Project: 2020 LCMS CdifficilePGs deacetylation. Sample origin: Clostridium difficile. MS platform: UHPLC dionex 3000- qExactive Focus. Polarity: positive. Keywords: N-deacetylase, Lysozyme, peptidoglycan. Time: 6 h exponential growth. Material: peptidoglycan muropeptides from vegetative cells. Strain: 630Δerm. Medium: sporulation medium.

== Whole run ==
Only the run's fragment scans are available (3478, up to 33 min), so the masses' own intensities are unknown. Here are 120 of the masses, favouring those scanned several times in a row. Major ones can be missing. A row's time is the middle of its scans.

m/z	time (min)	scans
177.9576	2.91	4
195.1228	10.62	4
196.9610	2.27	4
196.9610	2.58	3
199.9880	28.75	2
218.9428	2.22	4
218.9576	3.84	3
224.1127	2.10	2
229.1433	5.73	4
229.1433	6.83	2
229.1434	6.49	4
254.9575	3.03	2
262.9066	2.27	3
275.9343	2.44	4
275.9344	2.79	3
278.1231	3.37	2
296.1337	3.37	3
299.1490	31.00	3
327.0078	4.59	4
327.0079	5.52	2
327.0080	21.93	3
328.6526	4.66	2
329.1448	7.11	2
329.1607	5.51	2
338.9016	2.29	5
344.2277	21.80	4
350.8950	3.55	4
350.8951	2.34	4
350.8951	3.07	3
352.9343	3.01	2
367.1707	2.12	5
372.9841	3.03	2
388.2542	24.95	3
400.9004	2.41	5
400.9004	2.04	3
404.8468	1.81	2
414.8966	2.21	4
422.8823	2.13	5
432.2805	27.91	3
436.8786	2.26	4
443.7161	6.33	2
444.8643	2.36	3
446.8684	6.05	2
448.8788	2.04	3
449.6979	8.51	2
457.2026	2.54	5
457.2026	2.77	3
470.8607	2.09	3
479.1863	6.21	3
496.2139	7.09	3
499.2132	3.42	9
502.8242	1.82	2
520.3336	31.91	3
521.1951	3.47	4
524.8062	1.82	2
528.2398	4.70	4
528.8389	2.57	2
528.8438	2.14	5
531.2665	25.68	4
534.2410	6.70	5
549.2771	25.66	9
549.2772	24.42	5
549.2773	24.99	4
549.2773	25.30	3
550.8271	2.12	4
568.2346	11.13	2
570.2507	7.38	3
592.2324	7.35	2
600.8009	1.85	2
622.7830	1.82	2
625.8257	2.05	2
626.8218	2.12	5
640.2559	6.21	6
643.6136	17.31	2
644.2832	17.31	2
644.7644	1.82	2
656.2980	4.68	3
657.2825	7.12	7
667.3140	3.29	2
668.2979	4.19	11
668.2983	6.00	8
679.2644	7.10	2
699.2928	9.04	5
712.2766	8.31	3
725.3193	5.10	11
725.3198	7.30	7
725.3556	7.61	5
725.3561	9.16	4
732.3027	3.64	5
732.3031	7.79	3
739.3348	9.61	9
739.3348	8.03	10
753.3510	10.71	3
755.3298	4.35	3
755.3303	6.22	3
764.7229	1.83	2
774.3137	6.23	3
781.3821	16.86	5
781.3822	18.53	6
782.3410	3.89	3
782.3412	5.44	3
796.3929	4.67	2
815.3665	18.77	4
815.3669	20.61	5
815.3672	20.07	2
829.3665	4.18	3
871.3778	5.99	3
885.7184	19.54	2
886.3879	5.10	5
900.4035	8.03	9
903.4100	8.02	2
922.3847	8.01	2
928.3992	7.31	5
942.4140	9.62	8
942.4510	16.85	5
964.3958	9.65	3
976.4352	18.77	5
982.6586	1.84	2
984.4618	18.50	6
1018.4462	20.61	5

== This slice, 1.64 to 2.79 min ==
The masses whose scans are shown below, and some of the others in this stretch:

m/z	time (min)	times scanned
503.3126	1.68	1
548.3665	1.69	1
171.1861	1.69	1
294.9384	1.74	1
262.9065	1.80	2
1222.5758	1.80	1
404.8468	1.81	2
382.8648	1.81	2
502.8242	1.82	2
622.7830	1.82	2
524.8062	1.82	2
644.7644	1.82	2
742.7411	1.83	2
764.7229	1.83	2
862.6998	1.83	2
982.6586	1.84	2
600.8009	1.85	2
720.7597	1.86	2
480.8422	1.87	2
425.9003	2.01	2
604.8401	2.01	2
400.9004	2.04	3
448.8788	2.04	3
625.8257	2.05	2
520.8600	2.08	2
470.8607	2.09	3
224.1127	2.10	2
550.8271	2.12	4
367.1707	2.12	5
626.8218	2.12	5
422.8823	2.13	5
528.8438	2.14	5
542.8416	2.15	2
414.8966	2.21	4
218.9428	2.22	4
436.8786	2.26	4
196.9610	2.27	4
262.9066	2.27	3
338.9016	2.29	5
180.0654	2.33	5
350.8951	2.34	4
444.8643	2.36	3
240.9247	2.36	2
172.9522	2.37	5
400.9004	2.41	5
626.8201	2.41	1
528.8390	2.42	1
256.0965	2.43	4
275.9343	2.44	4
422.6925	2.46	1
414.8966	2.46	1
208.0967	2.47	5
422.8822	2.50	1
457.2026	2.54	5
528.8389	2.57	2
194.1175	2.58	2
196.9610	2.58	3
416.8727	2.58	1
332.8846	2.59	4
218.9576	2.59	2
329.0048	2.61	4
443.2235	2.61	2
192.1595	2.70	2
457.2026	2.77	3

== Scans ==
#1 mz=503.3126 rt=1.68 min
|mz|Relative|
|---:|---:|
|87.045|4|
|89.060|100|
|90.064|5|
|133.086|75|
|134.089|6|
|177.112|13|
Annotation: Small ions: 133.086 C6H13O3+, 89.060 C4H9O2+. Possible markers: 133.086 (polyethylene glycol unit), 89.060 (polyethylene glycol unit). Ranked ion formulas (unconfirmed): C26H44N2NaO6+ 0.21; C21H48N2O9P+ 0.17. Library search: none.

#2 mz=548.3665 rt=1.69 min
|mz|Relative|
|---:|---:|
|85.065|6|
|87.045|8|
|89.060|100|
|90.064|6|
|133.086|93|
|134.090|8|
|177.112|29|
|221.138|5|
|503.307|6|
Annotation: Likely formula C24H50O12 ([M+NH4]+, ion C24H54NO12+). Class: Organooxygen compounds.
Possible structures for C24H50O12 [M+NH4]+ (probability):
  0.13 CCOCCOCCOCCOCCOCCOCCOCCOCCOCCOCCOCCO (in silico)
  0.87 other

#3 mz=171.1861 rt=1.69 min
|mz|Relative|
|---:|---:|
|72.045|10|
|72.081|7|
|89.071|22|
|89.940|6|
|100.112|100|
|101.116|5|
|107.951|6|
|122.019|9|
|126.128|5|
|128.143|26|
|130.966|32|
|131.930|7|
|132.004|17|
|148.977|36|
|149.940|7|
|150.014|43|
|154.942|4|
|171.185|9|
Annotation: Small ions: 128.143 C8H18N+, 100.112 C6H14N+, 72.081 C4H10N+. Formula: undetermined. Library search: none.

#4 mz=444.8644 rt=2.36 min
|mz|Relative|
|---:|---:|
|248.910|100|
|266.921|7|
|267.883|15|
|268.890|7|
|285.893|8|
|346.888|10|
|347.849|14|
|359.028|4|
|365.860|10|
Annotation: Likely inorganic or metal-containing ion.

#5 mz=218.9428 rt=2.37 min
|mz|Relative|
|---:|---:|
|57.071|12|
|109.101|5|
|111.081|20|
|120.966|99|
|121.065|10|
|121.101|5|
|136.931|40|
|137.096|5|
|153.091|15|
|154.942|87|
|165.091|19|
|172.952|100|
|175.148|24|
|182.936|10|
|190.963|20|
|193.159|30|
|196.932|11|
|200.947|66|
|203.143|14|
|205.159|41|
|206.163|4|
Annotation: Formula: undetermined. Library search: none.

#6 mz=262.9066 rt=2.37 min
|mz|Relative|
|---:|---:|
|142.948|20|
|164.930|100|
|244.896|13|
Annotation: Likely inorganic or metal-containing ion.

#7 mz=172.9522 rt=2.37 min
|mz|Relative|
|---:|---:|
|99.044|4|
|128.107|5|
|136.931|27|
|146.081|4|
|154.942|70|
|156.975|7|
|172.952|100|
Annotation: Neutral losses: H2O to 154.942, 2 H2O to 136.931. Formula: undetermined. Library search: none.

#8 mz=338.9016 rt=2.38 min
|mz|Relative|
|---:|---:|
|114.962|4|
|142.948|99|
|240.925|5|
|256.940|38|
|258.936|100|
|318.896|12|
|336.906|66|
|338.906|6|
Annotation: Likely inorganic or metal-containing ion.

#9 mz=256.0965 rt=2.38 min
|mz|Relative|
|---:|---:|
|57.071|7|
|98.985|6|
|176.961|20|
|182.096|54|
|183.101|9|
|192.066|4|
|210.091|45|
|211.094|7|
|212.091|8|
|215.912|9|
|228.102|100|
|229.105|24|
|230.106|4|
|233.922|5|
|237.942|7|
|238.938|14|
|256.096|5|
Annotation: Tentative composition C15H14NO3+.

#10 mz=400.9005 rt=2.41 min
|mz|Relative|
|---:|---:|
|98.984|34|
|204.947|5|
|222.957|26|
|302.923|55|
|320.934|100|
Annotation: Likely inorganic or metal-containing ion.

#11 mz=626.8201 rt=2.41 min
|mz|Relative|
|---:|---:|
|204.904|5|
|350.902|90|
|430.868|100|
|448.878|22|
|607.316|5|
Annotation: Likely inorganic or metal-containing ion.

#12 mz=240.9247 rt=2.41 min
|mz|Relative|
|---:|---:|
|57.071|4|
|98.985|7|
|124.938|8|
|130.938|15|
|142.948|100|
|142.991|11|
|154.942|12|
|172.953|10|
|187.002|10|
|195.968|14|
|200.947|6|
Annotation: Likely inorganic or metal-containing ion.

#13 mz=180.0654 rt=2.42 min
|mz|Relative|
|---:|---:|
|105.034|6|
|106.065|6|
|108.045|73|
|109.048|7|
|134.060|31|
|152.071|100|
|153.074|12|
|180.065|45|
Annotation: Neutral losses: CO to 152.071, CH2O2 to 134.060. Likely formula C9H9NO3 ([M+H]+, ion C9H10NO3+).

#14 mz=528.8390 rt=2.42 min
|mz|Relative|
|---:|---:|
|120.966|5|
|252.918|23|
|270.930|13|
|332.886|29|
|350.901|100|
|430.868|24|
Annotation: Likely inorganic or metal-containing ion.

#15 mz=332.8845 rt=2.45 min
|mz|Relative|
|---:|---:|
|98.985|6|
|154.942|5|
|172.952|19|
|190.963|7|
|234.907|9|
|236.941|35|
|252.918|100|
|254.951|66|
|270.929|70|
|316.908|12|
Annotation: Likely inorganic or metal-containing ion.

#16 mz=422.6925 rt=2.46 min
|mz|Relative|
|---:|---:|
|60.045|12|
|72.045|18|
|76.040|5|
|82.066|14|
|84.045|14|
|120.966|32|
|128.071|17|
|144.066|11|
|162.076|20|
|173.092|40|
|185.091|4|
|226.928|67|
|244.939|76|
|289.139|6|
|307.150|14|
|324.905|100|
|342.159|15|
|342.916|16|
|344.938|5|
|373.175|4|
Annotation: Small ions: 173.092 C7H13N2O3+, 144.066 C6H10NO3+, 128.071 C6H10NO2+, 84.045 C4H6NO+, 82.066 C5H8N+. Formula: undetermined. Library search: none.

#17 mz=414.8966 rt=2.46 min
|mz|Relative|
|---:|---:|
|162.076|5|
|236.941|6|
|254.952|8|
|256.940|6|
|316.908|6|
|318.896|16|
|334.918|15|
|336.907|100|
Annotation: Likely inorganic or metal-containing ion.

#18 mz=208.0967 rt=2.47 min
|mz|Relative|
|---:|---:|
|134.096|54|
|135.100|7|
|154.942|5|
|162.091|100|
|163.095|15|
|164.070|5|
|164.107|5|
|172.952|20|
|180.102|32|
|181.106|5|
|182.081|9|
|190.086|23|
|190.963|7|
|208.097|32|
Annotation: Neutral losses: H2O to 190.086, CO to 180.102, CH2O2 to 162.091. Likely formula C11H13NO3 ([M+H]+, ion C11H14NO3+).

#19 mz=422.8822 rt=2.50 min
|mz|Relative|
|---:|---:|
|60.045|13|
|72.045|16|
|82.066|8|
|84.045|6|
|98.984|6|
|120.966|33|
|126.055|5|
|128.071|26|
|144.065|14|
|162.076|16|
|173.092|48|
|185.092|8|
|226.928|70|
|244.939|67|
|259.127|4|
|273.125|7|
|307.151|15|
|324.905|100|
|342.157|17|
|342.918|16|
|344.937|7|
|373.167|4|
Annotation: Likely inorganic or metal-containing ion.

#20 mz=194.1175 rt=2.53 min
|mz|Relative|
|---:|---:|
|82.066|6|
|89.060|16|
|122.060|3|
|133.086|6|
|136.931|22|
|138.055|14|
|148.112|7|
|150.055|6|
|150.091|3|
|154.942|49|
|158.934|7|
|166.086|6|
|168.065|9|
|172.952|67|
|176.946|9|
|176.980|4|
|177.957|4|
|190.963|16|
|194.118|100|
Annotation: Neutral losses: C4H8 to 138.055. Likely formula C11H15NO2 ([M+H]+, ion C11H16NO2+). Much of the strong signal is not assigned to this ion.

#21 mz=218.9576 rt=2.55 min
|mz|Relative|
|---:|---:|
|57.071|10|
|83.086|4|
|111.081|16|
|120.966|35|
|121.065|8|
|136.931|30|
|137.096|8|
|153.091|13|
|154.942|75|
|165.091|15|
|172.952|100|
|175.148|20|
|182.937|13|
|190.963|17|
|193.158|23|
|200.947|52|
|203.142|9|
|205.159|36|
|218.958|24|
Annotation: Neutral losses: H2O to 200.947, CO to 190.963, 2 H2O to 182.937, CH2O2 + H2O to 154.942. Formula: undetermined. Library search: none.

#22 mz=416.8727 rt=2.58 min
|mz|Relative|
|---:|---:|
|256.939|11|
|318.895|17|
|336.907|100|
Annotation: Likely inorganic or metal-containing ion.

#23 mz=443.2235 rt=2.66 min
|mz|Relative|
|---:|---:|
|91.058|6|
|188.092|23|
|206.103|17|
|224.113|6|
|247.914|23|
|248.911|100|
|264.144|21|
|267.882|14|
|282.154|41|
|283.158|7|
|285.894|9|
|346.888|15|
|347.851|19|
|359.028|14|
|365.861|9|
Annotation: Probably not a sample metabolite as such: magnesium adduct ion, MgC16H37NO11+.

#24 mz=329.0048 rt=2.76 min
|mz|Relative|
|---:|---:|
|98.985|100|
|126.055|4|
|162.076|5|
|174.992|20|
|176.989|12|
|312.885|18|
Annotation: [M+K]+ of C10H14N2O4S2; a weak lead is sultiame, NS(=O)(=O)c1ccc(N2CCCCS2(=O)=O)cc1 or something close to it. Class: Benzene and substituted derivatives.
Possible structures for C10H14N2O4S2 [M+K]+ (probability):
  0.29 sultiame, NS(=O)(=O)c1ccc(N2CCCCS2(=O)=O)cc1
  0.71 other

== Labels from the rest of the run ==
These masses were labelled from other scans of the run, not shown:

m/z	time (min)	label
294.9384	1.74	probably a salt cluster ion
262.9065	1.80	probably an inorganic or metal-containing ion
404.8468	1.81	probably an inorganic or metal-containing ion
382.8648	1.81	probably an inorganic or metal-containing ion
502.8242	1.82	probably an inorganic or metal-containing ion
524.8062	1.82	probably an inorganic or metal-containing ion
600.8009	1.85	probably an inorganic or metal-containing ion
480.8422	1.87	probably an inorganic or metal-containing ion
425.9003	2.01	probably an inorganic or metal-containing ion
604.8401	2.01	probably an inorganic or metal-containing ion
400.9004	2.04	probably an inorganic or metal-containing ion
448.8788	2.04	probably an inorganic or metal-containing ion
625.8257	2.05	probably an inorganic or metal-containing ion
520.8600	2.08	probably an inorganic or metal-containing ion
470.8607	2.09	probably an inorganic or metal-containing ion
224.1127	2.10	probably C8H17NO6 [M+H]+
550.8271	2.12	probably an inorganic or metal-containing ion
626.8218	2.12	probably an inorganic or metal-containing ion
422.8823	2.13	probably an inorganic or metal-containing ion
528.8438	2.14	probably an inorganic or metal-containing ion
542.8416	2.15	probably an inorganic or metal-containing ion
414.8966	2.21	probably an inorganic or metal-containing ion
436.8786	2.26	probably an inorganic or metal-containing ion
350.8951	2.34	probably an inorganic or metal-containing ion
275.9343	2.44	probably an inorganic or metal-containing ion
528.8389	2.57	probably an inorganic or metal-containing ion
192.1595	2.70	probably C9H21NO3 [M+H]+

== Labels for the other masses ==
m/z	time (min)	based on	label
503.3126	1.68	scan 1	unknown
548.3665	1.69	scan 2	probably C24H50O12 [M+NH4]+
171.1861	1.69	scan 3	unknown
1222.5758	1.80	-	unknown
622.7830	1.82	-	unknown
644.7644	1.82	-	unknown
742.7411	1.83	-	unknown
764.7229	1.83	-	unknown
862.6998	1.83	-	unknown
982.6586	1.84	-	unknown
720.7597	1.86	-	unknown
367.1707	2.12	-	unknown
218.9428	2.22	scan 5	unknown
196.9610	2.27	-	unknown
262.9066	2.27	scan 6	probably an inorganic or metal-containing ion
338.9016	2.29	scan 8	probably an inorganic or metal-containing ion
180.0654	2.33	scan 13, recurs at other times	probably C9H9NO3 [M+H]+ (perhaps background, or a peak's tail)
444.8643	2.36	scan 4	probably an inorganic or metal-containing ion
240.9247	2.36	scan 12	probably an inorganic or metal-containing ion
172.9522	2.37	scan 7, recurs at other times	unknown (perhaps background, or a peak's tail)
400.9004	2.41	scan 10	probably an inorganic or metal-containing ion
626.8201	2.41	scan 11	probably an inorganic or metal-containing ion
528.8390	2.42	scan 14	probably an inorganic or metal-containing ion
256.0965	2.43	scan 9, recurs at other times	tentatively C15H14NO3+ (perhaps background, or a peak's tail)
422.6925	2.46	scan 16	unknown
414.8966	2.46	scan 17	probably an inorganic or metal-containing ion
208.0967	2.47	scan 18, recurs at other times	probably C11H13NO3 [M+H]+ (perhaps background, or a peak's tail)
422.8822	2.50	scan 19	probably an inorganic or metal-containing ion
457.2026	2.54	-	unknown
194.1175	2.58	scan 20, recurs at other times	probably C11H15NO2 [M+H]+ (the spectrum may be mixed) (perhaps background, or a peak's tail)
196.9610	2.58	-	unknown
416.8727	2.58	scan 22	probably an inorganic or metal-containing ion
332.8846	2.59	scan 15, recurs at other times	probably an inorganic or metal-containing ion (perhaps background, or a peak's tail)
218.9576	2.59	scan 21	unknown
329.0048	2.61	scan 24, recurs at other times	tentatively sultiame or an isomer, C10H14N2O4S2 [M+K]+ (perhaps background, or a peak's tail)
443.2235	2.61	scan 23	probably a magnesium adduct ion
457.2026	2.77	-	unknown